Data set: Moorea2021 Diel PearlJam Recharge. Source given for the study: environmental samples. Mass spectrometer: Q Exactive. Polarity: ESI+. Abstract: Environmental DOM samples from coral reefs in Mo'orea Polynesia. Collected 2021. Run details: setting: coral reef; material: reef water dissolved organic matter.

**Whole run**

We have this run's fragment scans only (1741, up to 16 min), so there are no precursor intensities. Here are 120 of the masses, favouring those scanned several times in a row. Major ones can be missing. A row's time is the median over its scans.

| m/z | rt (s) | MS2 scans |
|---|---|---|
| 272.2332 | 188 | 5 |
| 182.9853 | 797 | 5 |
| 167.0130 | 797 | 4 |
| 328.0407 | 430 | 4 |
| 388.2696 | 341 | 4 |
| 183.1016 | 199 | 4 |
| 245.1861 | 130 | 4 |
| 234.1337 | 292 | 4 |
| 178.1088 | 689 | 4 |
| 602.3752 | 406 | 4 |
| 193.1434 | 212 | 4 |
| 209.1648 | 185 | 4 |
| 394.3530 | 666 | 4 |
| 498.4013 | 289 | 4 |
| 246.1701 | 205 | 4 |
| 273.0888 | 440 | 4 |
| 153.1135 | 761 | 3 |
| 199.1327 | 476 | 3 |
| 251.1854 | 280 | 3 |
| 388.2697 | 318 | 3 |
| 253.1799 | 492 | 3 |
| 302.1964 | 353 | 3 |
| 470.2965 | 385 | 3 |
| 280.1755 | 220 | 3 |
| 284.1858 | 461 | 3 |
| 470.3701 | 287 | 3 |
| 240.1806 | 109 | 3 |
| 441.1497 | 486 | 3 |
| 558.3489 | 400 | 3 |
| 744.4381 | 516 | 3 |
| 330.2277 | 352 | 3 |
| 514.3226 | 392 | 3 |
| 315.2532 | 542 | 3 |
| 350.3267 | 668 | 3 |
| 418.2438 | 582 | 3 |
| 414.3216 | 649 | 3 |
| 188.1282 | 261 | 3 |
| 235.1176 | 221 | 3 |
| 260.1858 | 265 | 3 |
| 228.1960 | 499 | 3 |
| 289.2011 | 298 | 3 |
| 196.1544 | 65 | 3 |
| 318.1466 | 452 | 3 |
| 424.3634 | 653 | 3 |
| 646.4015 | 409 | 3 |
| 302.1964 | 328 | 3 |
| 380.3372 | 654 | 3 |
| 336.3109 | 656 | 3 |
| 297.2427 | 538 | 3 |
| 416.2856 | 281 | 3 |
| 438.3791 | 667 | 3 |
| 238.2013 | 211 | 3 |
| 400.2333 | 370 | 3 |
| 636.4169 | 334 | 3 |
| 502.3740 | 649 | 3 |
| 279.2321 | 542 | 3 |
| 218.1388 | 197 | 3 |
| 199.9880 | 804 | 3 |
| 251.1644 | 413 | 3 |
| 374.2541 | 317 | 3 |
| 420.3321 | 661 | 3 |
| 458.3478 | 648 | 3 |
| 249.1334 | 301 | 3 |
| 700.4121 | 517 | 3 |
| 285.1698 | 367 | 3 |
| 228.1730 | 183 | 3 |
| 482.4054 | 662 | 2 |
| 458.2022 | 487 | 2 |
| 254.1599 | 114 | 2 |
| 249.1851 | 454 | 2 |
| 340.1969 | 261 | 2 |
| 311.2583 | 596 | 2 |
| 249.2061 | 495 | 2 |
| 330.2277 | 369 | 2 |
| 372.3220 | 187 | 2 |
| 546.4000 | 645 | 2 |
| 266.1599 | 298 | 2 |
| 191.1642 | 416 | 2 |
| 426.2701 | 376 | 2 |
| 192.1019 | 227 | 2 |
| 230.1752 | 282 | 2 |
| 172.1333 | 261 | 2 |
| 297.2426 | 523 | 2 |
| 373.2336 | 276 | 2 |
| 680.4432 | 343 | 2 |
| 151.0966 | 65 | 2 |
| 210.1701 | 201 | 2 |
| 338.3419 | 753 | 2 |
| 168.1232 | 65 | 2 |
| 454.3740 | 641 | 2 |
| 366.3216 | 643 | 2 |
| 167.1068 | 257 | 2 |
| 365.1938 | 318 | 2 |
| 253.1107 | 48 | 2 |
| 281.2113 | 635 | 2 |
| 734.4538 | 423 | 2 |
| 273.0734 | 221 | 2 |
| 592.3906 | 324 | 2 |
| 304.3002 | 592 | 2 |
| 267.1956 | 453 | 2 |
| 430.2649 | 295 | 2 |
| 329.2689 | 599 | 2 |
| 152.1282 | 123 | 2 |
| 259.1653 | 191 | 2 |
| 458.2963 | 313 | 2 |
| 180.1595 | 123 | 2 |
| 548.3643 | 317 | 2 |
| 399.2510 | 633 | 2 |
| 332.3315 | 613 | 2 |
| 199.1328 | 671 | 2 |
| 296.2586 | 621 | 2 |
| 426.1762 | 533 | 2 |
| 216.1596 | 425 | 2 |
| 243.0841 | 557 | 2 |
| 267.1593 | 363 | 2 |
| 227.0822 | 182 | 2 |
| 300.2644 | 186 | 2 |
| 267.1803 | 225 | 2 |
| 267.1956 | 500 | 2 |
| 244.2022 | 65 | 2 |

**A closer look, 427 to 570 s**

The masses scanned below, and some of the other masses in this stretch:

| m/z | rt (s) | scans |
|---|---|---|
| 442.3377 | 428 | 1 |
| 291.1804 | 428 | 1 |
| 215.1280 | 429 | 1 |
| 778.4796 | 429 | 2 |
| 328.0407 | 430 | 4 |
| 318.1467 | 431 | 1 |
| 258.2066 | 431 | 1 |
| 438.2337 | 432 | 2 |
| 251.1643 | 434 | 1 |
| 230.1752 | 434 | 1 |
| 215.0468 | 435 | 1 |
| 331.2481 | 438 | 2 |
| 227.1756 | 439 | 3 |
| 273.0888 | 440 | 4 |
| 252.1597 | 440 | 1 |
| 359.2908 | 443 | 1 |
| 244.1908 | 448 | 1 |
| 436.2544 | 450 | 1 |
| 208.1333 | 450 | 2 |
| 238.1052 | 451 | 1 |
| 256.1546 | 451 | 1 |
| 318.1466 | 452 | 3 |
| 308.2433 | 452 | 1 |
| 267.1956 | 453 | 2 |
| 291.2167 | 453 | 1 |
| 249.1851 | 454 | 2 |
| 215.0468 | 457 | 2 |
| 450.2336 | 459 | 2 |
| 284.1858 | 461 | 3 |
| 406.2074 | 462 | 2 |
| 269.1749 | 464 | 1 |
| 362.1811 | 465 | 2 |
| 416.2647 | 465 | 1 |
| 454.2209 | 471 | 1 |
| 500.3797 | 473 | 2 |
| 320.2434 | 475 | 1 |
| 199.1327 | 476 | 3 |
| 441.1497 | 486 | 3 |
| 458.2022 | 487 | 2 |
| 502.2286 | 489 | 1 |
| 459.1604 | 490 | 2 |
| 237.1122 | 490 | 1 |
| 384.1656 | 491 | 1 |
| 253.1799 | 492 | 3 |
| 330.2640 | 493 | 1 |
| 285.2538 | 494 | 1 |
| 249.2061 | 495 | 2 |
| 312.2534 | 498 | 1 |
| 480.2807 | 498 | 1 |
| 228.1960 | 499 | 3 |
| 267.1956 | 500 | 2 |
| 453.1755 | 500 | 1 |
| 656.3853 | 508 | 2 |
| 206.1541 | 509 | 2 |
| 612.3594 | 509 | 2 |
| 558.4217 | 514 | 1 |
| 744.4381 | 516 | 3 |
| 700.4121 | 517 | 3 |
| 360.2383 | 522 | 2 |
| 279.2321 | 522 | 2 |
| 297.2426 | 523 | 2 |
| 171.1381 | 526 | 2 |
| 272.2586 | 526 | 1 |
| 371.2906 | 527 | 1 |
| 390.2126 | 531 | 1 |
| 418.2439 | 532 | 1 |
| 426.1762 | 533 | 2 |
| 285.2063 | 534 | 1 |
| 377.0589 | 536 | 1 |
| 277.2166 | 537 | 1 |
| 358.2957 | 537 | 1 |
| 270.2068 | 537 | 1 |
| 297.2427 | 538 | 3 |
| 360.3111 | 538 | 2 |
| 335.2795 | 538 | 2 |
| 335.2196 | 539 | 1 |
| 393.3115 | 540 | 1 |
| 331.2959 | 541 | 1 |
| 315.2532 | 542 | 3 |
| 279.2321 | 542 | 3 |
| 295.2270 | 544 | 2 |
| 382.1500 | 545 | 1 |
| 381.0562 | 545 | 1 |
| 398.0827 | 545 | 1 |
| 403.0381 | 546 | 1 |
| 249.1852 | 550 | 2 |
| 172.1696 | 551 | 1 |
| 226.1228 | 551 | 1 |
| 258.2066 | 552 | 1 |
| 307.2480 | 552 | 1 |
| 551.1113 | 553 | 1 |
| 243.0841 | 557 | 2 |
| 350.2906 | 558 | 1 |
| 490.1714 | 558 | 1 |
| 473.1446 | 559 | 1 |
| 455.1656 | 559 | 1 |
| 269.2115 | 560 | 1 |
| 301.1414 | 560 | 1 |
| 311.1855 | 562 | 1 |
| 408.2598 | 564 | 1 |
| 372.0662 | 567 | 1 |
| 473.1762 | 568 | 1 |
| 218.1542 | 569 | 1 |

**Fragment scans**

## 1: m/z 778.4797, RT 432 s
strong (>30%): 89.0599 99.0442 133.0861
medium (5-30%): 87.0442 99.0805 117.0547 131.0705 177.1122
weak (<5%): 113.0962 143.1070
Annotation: C35H72NO17+; most likely C35H68O17 as [M+NH4]+. No structure assigned. Confidence 0.99.
Assigned peaks:
  m/z 87.0442 C4H7O2+
  m/z 89.0599 C4H9O2+
  m/z 99.0442 C5H7O2+
  m/z 99.0805 C6H11O+
  m/z 117.0547 C5H9O3+
  m/z 131.0705 C6H11O3+
  m/z 133.0861 C6H13O3+
  m/z 177.1122 C8H17O4+
Ranked candidates for C35H68O17 [M+NH4]+:
  C#CCOCCOCCOCCOCCOCCOCCOCCOCCOCCOCCOCCOCCOCCOCCOCCOCCO: 16%
  other: 84%

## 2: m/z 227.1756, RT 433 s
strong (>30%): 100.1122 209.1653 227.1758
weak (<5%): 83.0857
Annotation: Composition C12H23N2O2+; not identified further. Confidence 1.00.
Assigned peaks:
  m/z 83.0857 C6H11+
  m/z 100.1122 C6H14N+
  m/z 209.1653 C12H21N2O+
  m/z 227.1758 C12H23N2O2+ (precursor)

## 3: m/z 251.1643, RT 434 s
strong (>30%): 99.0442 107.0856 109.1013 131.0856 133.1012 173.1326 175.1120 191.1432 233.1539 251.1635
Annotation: C15H23O3+; most likely C15H22O3 as [M+H]+. No structure assigned. Confidence 0.88.
Assigned peaks:
  m/z 99.0442 C5H7O2+
  m/z 107.0856 C8H11+
  m/z 109.1013 C8H13+
  m/z 131.0856 C10H11+
  m/z 133.1012 C10H13+
  m/z 173.1326 C13H17+
  m/z 175.1120 C12H15O+
  m/z 191.1432 C13H19O+
  m/z 233.1539 C15H21O2+
  m/z 251.1635 C15H23O3+ (precursor)

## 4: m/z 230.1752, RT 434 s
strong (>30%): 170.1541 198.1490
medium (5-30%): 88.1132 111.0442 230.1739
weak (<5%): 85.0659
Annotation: C12H24NO3+; most likely C12H23NO3 as [M+H]+. No structure assigned. Confidence 1.00. Class: Fatty Acyls.
Assigned peaks:
  m/z 88.1132 C5H14N+
  m/z 111.0442 C6H7O2+
  m/z 170.1541 C10H20NO+
  m/z 198.1490 C11H20NO2+
  m/z 230.1739 C12H24NO3+ (precursor)

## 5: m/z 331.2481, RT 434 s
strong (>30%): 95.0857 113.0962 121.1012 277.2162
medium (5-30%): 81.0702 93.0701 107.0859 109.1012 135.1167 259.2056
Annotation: C18H35O5+; most likely C18H34O5 as [M+H]+. No structure assigned. Confidence 0.75.
Assigned peaks:
  m/z 81.0702 C6H9+
  m/z 93.0701 C7H9+
  m/z 95.0857 C7H11+
  m/z 107.0859 C8H11+
  m/z 109.1012 C8H13+
  m/z 113.0962 C7H13O+
  m/z 121.1012 C9H13+
  m/z 135.1167 C10H15+
  m/z 259.2056 C18H27O+
  m/z 277.2162 C18H29O2+
Ranked candidates for C18H34O5 [M+H]+:
  9-hydroxy-9-(4-hydroxy-5-pentyloxolan-2-yl)nonanoic acid, CCCCCC1OC(C(O)CCCCCCCC(=O)O)CC1O: 15%
  8-[3-hydroxy-5-(1-hydroxyhexyl)oxolan-2-yl]octanoic acid, CCCCCC(O)C1CC(O)C(CCCCCCCC(=O)O)O1: 8%
  other: 77%

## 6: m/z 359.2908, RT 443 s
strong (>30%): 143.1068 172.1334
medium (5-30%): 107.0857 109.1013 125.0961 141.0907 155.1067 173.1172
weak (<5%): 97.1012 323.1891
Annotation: Candidate ion formulas, none certain: C19H39N2O4+ 0.88. The first would be C19H38N2O4 as [M+H]+. Under C19H39N2O4+: fragments: 173.1172 C9H17O3+, 172.1334 C9H18NO2+, 155.1067 C9H15O2+, 143.1068 C8H15O2+, 141.0907 C8H13O2+, 125.0961 C8H13O+, 109.1013 C8H13+, 107.0857 C8H11+, 97.1012 C7H13+.

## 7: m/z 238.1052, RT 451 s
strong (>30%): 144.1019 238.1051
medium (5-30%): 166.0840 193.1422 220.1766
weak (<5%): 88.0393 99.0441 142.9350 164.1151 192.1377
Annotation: Best ion formula, uncertain: C10H17NNaO4+. Confidence 0.83.
Assigned peaks:
  m/z 88.0393 C3H6NO2+
  m/z 99.0441 C5H7O2+
  m/z 144.1019 C7H14NO2+
  m/z 166.0840 C7H13NNaO2+
  m/z 238.1051 C10H17NNaO4+ (precursor)

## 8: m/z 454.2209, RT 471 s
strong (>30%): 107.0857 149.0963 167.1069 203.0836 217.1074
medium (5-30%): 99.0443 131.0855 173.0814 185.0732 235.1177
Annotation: By mass alone: 149.0963 C10H13O+, 131.0855 C10H11+, 107.0857 C8H11+, 99.0443 C5H7O2+. Candidate ion formulas, none certain: C19H37NO9P+ 0.08.

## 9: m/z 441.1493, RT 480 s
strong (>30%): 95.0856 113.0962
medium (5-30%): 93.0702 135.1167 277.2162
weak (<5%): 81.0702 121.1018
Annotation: By mass alone: 135.1167 C10H15+, 113.0962 C7H13O+, 95.0856 C7H11+, 93.0702 C7H9+.

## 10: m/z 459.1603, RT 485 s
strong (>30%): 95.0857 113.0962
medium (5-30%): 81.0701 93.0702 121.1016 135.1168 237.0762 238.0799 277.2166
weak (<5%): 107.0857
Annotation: By mass alone: 135.1168 C10H15+, 121.1016 C9H13+, 113.0962 C7H13O+, 95.0857 C7H11+, 93.0702 C7H9+, 81.0701 C6H9+. Candidate ion formulas, none certain: C19H27N2O11+ 0.39.

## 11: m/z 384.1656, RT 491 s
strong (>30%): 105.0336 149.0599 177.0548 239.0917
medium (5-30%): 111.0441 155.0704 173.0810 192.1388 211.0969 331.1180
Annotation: Tentatively O=C(O)CCCCC(=O)OCCOCCOC(=O)C(=O)c1ccccc1 (C18H22O8, [M+NH4]+). Confidence 0.53.
Assigned peaks:
  m/z 105.0336 C7H5O+
  m/z 111.0441 C6H7O2+
  m/z 149.0599 C9H9O2+
  m/z 155.0704 C8H11O3+
  m/z 173.0810 C8H13O4+
  m/z 177.0548 C10H9O3+
  m/z 192.1388 C12H18NO+
  m/z 211.0969 C11H15O4+
  m/z 239.0917 C12H15O5+
  m/z 331.1180 C18H19O6+
Ranked candidates for C18H22O8 [M+NH4]+:
  O=C(O)CCCCC(=O)OCCOCCOC(=O)C(=O)c1ccccc1: 53%
  other: 47%

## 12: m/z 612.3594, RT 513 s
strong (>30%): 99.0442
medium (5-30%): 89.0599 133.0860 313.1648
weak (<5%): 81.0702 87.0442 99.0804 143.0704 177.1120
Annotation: C28H54NO13+; most likely C28H50O13 as [M+NH4]+. No structure assigned. Confidence 0.99. Class: Carboxylic acids and derivatives.
Assigned peaks:
  m/z 81.0702 C6H9+
  m/z 87.0442 C4H7O2+
  m/z 89.0599 C4H9O2+
  m/z 99.0442 C5H7O2+
  m/z 99.0804 C6H11O+
  m/z 133.0860 C6H13O3+
  m/z 177.1120 C8H17O4+
  m/z 313.1648 C16H25O6+

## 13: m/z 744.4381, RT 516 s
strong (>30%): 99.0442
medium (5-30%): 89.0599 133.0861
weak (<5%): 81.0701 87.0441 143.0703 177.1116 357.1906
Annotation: C34H66NO16+; most likely C34H62O16 as [M+NH4]+. No structure assigned. Confidence 0.99.
Assigned peaks:
  m/z 89.0599 C4H9O2+
  m/z 99.0442 C5H7O2+
  m/z 133.0861 C6H13O3+
  m/z 357.1906 C18H29O7+

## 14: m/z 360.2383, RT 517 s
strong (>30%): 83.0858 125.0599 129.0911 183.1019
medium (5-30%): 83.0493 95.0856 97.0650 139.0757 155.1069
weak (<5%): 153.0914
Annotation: C18H34NO6+; most likely C18H30O6 as [M+NH4]+. No structure assigned. Confidence 0.83.
Assigned peaks:
  m/z 83.0493 C5H7O+
  m/z 83.0858 C6H11+
  m/z 95.0856 C7H11+
  m/z 97.0650 C6H9O+
  m/z 125.0599 C7H9O2+
  m/z 129.0911 C7H13O2+
  m/z 139.0757 C8H11O2+
  m/z 153.0914 C9H13O2+
  m/z 155.1069 C9H15O2+
  m/z 183.1019 C10H15O3+

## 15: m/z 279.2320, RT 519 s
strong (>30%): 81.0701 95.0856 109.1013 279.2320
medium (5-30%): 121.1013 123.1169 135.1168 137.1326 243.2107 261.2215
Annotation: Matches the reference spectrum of FA 18:3: C18H30O2, ion [M+H]+.
Assigned peaks:
  m/z 81.0701 C6H9+
  m/z 95.0856 C7H11+
  m/z 109.1013 C8H13+
  m/z 121.1013 C9H13+
  m/z 123.1169 C9H15+
  m/z 135.1168 C10H15+
  m/z 137.1326 C10H17+
  m/z 243.2107 C18H27+
  m/z 261.2215 C18H29O+
  m/z 279.2320 C18H31O2+ (precursor)

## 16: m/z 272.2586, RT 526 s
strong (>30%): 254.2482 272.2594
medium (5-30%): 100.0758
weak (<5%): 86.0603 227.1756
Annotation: C16H34NO2+; most likely C16H33NO2 as [M+H]+. No structure assigned. Confidence 0.80.
Assigned peaks:
  m/z 86.0603 C4H8NO+
  m/z 100.0758 C5H10NO+
  m/z 254.2482 C16H32NO+
  m/z 272.2594 C16H34NO2+ (precursor)
Ranked candidates for C16H33NO2 [M+H]+:
  CCCCCCCCCCCCN1CCOC(O)C1 (in silico): 11%
  other: 89%

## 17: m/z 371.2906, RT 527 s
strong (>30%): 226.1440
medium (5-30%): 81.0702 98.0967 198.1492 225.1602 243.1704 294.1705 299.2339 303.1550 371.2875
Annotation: Composition C20H39N2O4+; not identified further. Confidence 0.96.
Assigned peaks:
  m/z 81.0702 C6H9+
  m/z 98.0967 C6H12N+
  m/z 198.1492 C11H20NO2+
  m/z 225.1602 C12H21N2O2+
  m/z 226.1440 C12H20NO3+
  m/z 243.1704 C12H23N2O3+
  m/z 299.2339 C16H31N2O3+
  m/z 371.2875 C20H39N2O4+ (precursor)

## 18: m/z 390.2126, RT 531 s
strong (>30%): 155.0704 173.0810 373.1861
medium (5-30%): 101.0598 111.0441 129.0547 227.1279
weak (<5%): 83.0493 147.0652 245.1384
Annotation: C18H32NO8+; most likely C18H28O8 as [M+NH4]+. No structure assigned. Confidence 1.00. Class: Carboxylic acids and derivatives.
Assigned peaks:
  m/z 83.0493 C5H7O+
  m/z 101.0598 C5H9O2+
  m/z 111.0441 C6H7O2+
  m/z 129.0547 C6H9O3+
  m/z 155.0704 C8H11O3+
  m/z 173.0810 C8H13O4+
  m/z 227.1279 C12H19O4+
  m/z 245.1384 C12H21O5+
  m/z 373.1861 C18H29O8+
Ranked candidates for C18H28O8 [M+NH4]+:
  O=C1CCCCC(=O)OCCOC(=O)CCCCC(=O)OCCCCO1 (in silico): 11%
  other: 89%

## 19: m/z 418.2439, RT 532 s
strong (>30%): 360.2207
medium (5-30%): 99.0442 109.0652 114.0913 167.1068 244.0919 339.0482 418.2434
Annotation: Composition C20H36NO8+; not identified further. This scan alone may not settle the call. Much of the strong signal is not assigned to this ion.

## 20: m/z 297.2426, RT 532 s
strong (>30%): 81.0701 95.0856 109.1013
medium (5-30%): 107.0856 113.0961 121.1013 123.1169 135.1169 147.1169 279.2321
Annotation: Composition C18H33O3+; not identified further. Confidence 1.00.
Assigned peaks:
  m/z 81.0701 C6H9+
  m/z 95.0856 C7H11+
  m/z 107.0856 C8H11+
  m/z 109.1013 C8H13+
  m/z 113.0961 C7H13O+
  m/z 121.1013 C9H13+
  m/z 123.1169 C9H15+
  m/z 135.1169 C10H15+
  m/z 147.1169 C11H15+
  m/z 279.2321 C18H31O2+

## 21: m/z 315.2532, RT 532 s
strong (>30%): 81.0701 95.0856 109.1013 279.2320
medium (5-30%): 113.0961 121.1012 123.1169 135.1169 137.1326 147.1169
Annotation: C18H35O4+; most likely C18H34O4 as [M+H]+. No structure assigned. Confidence 0.81.
Assigned peaks:
  m/z 81.0701 C6H9+
  m/z 95.0856 C7H11+
  m/z 109.1013 C8H13+
  m/z 113.0961 C7H13O+
  m/z 121.1012 C9H13+
  m/z 123.1169 C9H15+
  m/z 135.1169 C10H15+
  m/z 137.1326 C10H17+
  m/z 147.1169 C11H15+
  m/z 279.2320 C18H31O2+
Ranked candidates for C18H34O4 [M+H]+:
  18-hydroxy-(9,10)-epoxy-octadecanoate, O=C(O)CCCCCCCC1OC1CCCCCCCCO: 10%
  other: 90%

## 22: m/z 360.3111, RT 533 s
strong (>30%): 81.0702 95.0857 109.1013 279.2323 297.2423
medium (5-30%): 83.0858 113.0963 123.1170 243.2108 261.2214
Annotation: C20H42NO4+; most likely C20H38O4 as [M+NH4]+. No structure assigned. Confidence 0.88.
Assigned peaks:
  m/z 81.0702 C6H9+
  m/z 83.0858 C6H11+
  m/z 95.0857 C7H11+
  m/z 109.1013 C8H13+
  m/z 113.0963 C7H13O+
  m/z 123.1170 C9H15+
  m/z 243.2108 C18H27+
  m/z 261.2214 C18H29O+
  m/z 279.2323 C18H31O2+
  m/z 297.2423 C18H33O3+

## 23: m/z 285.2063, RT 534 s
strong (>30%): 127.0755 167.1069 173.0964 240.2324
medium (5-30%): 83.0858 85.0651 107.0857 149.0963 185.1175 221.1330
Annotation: Best ion formula, uncertain: C16H29O4+. Confidence 0.84.
Assigned peaks:
  m/z 83.0858 C6H11+
  m/z 85.0651 C5H9O+
  m/z 107.0857 C8H11+
  m/z 127.0755 C7H11O2+
  m/z 149.0963 C10H13O+
  m/z 167.1069 C10H15O2+
  m/z 185.1175 C10H17O3+

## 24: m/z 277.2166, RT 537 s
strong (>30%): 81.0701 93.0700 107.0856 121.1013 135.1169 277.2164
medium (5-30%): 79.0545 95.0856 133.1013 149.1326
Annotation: Composition C18H29O2+; not identified further. Confidence 1.00.
Assigned peaks:
  m/z 79.0545 C6H7+
  m/z 81.0701 C6H9+
  m/z 93.0700 C7H9+
  m/z 95.0856 C7H11+
  m/z 107.0856 C8H11+
  m/z 121.1013 C9H13+
  m/z 133.1013 C10H13+
  m/z 135.1169 C10H15+
  m/z 149.1326 C11H17+
  m/z 277.2164 C18H29O2+ (precursor)

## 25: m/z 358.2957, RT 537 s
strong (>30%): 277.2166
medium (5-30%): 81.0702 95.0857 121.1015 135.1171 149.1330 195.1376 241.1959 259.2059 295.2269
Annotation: Best ion formula, uncertain: C20H40NO4+. Confidence 0.81.
Assigned peaks:
  m/z 81.0702 C6H9+
  m/z 95.0857 C7H11+
  m/z 121.1015 C9H13+
  m/z 135.1171 C10H15+
  m/z 149.1330 C11H17+
  m/z 195.1376 C12H19O2+
  m/z 241.1959 C18H25+
  m/z 259.2059 C18H27O+
  m/z 277.2166 C18H29O2+
  m/z 295.2269 C18H31O3+

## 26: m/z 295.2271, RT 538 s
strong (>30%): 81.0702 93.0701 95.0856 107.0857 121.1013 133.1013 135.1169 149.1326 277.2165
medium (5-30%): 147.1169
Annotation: Composition C18H31O3+; not identified further. Confidence 1.00.
Assigned peaks:
  m/z 81.0702 C6H9+
  m/z 93.0701 C7H9+
  m/z 95.0856 C7H11+
  m/z 107.0857 C8H11+
  m/z 121.1013 C9H13+
  m/z 133.1013 C10H13+
  m/z 135.1169 C10H15+
  m/z 147.1169 C11H15+
  m/z 149.1326 C11H17+
  m/z 277.2165 C18H29O2+

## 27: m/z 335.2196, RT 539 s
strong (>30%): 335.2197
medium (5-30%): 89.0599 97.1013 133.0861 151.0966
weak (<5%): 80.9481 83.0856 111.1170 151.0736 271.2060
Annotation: Best ion formula, uncertain: C18H32NaO4+. Confidence 0.69.
Assigned peaks:
  m/z 83.0856 C6H11+
  m/z 97.1013 C7H13+
  m/z 111.1170 C8H15+
  m/z 151.0736 C7H12NaO2+
  m/z 151.0966 C6H15O4+
  m/z 335.2197 C18H32NaO4+ (precursor)

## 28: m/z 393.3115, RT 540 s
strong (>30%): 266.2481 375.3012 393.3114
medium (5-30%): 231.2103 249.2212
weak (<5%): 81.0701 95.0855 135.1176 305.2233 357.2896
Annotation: Composition C23H41N2O3+; not identified further. Confidence 0.97.
Assigned peaks:
  m/z 81.0701 C6H9+
  m/z 95.0855 C7H11+
  m/z 135.1176 C10H15+
  m/z 231.2103 C17H27+
  m/z 249.2212 C17H29O+
  m/z 266.2481 C17H32NO+
  m/z 305.2233 C18H29N2O2+
  m/z 357.2896 C23H37N2O+
  m/z 375.3012 C23H39N2O2+
  m/z 393.3114 C23H41N2O3+ (precursor)

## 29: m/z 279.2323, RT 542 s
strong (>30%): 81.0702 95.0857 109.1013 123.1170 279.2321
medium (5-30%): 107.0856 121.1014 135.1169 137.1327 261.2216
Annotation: Comes out with scan 21, and the two masses fit one molecule, C18H34O4, as [M+H]+ there and [M+H-2H2O]+ here. From this scan alone: [M+H]+ of FA 18:3, C18H30O2; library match, given at the level the spectrum supports.
Assigned peaks:
  m/z 81.0702 C6H9+
  m/z 95.0857 C7H11+
  m/z 107.0856 C8H11+
  m/z 109.1013 C8H13+
  m/z 121.1014 C9H13+
  m/z 123.1170 C9H15+
  m/z 135.1169 C10H15+
  m/z 137.1327 C10H17+
  m/z 261.2216 C18H29O+
  m/z 279.2321 C18H31O2+ (precursor)

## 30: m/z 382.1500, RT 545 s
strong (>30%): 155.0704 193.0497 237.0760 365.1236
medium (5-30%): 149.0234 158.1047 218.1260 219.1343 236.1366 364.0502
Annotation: C18H24NO8+; most likely C18H20O8 as [M+NH4]+. No structure assigned. Confidence 0.89. Class: Carboxylic acids and derivatives.
Assigned peaks:
  m/z 149.0234 C8H5O3+
  m/z 155.0704 C8H11O3+
  m/z 193.0497 C10H9O4+
  m/z 237.0760 C12H13O5+
  m/z 365.1236 C18H21O8+
Ranked candidates for C18H20O8 [M+NH4]+:
  O=C1CCCCC(=O)OCCOC(=O)c2cccc(c2)C(=O)OCCO1: 15%
  O=C1CCCCC(=O)OCCOC(=O)c2ccccc2C(=O)OCCO1 (in silico): 5%
  O=C1CCCCC(=O)OCCOC(=O)c2ccc(cc2)C(=O)OCCO1 (in silico): 3%
  other: 77%

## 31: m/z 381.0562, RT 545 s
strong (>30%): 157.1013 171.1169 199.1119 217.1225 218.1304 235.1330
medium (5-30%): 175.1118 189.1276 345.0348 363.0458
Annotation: Mass differences fit H2O to 363.0458, 2 H2O to 345.0348. By mass alone: 171.1169 C13H15+, 157.1013 C12H13+. Candidate ion formulas, none certain: C15H18BrN4O3+ 0.16; C18H18ClO5S+ 0.14.

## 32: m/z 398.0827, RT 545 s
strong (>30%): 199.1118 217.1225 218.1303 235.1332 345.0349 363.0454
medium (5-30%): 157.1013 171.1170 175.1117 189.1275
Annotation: Mass differences fit H2O + NH3 to 363.0454. By mass alone: 171.1170 C13H15+, 157.1013 C12H13+. Candidate ion formulas, none certain: C17H21NO6PS+ 0.28.

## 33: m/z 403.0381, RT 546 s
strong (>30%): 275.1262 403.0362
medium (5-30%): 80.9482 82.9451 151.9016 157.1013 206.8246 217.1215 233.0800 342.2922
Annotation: By mass alone: 157.1013 C12H13+.

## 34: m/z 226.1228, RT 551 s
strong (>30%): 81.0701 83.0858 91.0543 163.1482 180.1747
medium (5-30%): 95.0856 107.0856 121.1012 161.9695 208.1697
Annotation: Composition C15H16NO+; not identified further.

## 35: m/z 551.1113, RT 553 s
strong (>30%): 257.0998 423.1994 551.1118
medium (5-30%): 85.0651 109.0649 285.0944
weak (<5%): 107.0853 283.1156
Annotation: By mass alone: 109.0649 C7H9O+, 85.0651 C5H9O+.

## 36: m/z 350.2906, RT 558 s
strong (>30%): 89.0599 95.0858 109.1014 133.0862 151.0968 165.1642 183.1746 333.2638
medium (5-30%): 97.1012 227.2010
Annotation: C18H40NO5+; most likely C18H36O5 as [M+NH4]+. No structure assigned. Confidence 0.98.
Assigned peaks:
  m/z 95.0858 C7H11+
  m/z 97.1012 C7H13+
  m/z 109.1014 C8H13+
  m/z 151.0968 C6H15O4+
  m/z 165.1642 C12H21+
  m/z 183.1746 C12H23O+
  m/z 333.2638 C18H37O5+

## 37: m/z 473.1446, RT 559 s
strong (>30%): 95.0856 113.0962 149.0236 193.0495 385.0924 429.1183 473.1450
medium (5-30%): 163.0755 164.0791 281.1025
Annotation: C24H25O10+; most likely C24H24O10 as [M+H]+. No structure assigned. Confidence 0.94. Class: Carboxylic acids and derivatives.
Assigned peaks:
  m/z 95.0856 C7H11+
  m/z 113.0962 C7H13O+
  m/z 149.0236 C8H5O3+
  m/z 163.0755 C10H11O2+
  m/z 193.0495 C10H9O4+
  m/z 281.1025 C14H17O6+
  m/z 385.0924 C20H17O8+
  m/z 429.1183 C22H21O9+
  m/z 473.1450 C24H25O10+ (precursor)
Ranked candidates for C24H24O10 [M+H]+:
  O=C1OCCOCCOC(=O)c2ccc(cc2)C(=O)OCCOCCOC(=O)c2ccc1cc2: 7%
  O=C1OCCOCCOC(=O)c2ccccc2C(=O)OCCOCCOC(=O)c2ccccc21: 6%
  other: 87%

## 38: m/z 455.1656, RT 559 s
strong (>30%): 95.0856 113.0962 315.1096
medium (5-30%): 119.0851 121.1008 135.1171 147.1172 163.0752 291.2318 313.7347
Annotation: By mass alone: 147.1172 C11H15+, 135.1171 C10H15+, 121.1008 C9H13+, 119.0851 C9H11+, 113.0962 C7H13O+, 95.0856 C7H11+. Candidate ion formulas, none certain: C20H27N2O10+ 0.23.

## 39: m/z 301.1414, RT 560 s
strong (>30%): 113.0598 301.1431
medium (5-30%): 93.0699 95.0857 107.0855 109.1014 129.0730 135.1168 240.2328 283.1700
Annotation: C16H22NaO4+; most likely C16H22O4 as [M+Na]+. No structure assigned. Confidence 0.95.
Assigned peaks:
  m/z 93.0699 C7H9+
  m/z 95.0857 C7H11+
  m/z 107.0855 C8H11+
  m/z 109.1014 C8H13+
  m/z 113.0598 C6H9O2+
  m/z 135.1168 C10H15+
  m/z 301.1431 C16H22NaO4+ (precursor)

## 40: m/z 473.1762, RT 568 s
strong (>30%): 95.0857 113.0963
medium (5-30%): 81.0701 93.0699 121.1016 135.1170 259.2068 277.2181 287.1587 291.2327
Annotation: By mass alone: 135.1170 C10H15+, 121.1016 C9H13+, 113.0963 C7H13O+, 95.0857 C7H11+, 93.0699 C7H9+, 81.0701 C6H9+.

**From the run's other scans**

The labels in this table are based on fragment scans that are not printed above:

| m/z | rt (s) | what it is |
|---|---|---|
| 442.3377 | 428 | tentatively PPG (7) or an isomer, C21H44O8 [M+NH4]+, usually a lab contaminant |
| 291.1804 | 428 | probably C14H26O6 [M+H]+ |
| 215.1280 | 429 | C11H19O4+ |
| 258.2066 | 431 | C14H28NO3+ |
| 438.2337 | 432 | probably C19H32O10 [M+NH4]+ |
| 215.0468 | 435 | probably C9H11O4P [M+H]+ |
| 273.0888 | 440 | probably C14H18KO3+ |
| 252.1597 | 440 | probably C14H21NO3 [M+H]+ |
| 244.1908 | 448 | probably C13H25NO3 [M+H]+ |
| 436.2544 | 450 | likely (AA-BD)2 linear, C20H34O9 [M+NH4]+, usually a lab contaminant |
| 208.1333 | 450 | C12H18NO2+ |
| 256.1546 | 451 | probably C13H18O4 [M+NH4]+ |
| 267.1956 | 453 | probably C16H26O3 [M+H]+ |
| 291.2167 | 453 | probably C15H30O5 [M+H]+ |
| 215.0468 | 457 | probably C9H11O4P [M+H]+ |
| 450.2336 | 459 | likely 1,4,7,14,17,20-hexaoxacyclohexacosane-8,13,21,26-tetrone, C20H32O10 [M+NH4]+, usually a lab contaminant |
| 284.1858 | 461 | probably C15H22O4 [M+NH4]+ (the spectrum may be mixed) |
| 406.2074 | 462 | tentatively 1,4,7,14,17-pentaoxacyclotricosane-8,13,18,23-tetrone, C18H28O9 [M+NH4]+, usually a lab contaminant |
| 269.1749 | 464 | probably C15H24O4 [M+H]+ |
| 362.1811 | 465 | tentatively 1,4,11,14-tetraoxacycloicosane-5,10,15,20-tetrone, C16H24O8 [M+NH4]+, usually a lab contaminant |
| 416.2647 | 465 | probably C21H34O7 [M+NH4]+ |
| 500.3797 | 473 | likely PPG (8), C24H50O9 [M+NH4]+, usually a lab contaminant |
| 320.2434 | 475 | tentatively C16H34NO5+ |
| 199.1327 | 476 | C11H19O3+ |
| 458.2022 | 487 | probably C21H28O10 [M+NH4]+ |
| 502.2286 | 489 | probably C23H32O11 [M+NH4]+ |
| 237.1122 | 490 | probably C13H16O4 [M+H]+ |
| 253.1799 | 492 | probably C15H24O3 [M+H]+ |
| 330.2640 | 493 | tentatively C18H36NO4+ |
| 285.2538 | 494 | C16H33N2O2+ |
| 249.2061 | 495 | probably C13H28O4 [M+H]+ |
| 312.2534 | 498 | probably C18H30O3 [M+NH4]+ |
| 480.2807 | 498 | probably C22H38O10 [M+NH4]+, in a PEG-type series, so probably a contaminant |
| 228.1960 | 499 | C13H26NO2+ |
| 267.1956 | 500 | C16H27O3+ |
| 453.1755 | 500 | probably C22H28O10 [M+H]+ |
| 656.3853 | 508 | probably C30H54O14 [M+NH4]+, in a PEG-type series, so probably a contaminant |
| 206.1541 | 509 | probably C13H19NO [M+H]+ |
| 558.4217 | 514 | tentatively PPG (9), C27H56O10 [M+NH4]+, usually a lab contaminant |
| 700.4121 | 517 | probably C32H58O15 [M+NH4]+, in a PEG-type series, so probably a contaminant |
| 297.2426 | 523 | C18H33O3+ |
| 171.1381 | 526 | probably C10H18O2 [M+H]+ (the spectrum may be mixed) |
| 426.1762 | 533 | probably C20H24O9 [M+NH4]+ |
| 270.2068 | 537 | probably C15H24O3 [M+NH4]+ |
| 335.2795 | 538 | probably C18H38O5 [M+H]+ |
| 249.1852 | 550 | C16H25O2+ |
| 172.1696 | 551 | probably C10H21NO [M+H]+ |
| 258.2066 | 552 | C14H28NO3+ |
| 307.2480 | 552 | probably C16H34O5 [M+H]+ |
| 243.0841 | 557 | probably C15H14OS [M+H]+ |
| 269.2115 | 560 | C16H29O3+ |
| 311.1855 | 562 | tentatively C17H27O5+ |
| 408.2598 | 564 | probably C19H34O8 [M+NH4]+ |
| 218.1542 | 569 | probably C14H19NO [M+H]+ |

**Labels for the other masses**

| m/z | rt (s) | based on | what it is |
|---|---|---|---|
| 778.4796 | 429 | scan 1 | probably C35H68O17 [M+NH4]+, in a PEG-type series, so probably a contaminant |
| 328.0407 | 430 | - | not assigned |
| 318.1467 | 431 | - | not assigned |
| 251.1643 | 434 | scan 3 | probably C15H22O3 [M+H]+ |
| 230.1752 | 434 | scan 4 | probably C12H23NO3 [M+H]+ |
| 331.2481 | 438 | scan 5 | probably C18H34O5 [M+H]+ |
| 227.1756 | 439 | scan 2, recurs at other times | C12H23N2O2+ (perhaps background, or a peak's tail) |
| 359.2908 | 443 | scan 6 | not assigned |
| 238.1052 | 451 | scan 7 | tentatively C10H17NNaO4+ |
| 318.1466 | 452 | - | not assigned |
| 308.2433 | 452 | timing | probably [M+NH4]+ of the molecule that gives 291.2167 (C15H30O5) |
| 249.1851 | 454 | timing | probably [M+H-H2O]+ of the molecule that gives 267.1956 (C16H26O3) |
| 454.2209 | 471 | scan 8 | not assigned |
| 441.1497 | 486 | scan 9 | not assigned |
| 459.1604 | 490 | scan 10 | not assigned |
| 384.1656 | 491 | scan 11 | tentatively O=C(O)CCCCC(=O)OCCOCCOC(=O)C(=O)c1ccccc1, C18H22O8 [M+NH4]+ |
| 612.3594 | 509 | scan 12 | probably C28H50O13 [M+NH4]+, in a PEG-type series, so probably a contaminant |
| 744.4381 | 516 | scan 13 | probably C34H62O16 [M+NH4]+, in a PEG-type series, so probably a contaminant |
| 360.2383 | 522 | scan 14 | probably C18H30O6 [M+NH4]+ |
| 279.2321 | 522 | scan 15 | putatively FA 18:3, C18H30O2 [M+H]+ |
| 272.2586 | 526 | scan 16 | probably C16H33NO2 [M+H]+ |
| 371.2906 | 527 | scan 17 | C20H39N2O4+ |
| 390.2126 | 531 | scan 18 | probably C18H28O8 [M+NH4]+ |
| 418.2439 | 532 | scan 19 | probably C20H36NO8+ (the spectrum may be mixed) |
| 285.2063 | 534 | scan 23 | tentatively C16H29O4+ |
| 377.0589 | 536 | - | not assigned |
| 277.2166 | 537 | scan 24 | C18H29O2+ |
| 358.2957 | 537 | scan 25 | tentatively C20H40NO4+ |
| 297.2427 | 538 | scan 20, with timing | probably [M+H-H2O]+ of the molecule that gives 315.2532 (C18H34O4) |
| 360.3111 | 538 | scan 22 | probably C20H38O4 [M+NH4]+ |
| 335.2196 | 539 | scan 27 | tentatively C18H32NaO4+ |
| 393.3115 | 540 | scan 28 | C23H41N2O3+ |
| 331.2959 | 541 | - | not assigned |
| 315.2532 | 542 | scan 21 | probably C18H34O4 [M+H]+ |
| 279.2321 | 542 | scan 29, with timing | putatively FA 18:3, C18H30O2 [M+H]+, though it may just be [M+H-2H2O]+ of the molecule that gives 315.2532 (C18H34O4) |
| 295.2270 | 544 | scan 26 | C18H31O3+ |
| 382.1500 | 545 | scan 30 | probably C18H20O8 [M+NH4]+ |
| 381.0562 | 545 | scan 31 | not assigned |
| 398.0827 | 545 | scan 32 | not assigned |
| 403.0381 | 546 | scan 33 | not assigned |
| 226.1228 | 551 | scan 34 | probably C15H16NO+ |
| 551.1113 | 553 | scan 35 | not assigned |
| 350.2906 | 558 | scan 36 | probably C18H36O5 [M+NH4]+ |
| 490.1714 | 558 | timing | probably [M+NH4]+ of the molecule that gives 473.1446 (C24H24O10) |
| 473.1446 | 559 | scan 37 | probably C24H24O10 [M+H]+ |
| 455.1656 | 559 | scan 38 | not assigned |
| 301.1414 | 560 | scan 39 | probably C16H22O4 [M+Na]+ |
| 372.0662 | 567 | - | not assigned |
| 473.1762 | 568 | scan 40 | not assigned |

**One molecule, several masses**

- At 453 s, 2 masses probably come from one molecule, C16H26O3: 267.1956 [M+H]+ and 249.1851 [M+H-H2O]+.
- At 453 s, 2 masses probably come from one molecule, C15H30O5: 291.2167 [M+H]+ and 308.2433 [M+NH4]+.
- At 542 s, 2 masses probably come from one molecule, C18H34O4: 315.2532 [M+H]+ and 297.2427 [M+H-H2O]+.
- At 559 s, 2 masses probably come from one molecule, C24H24O10: 473.1446 [M+H]+ and 490.1714 [M+NH4]+.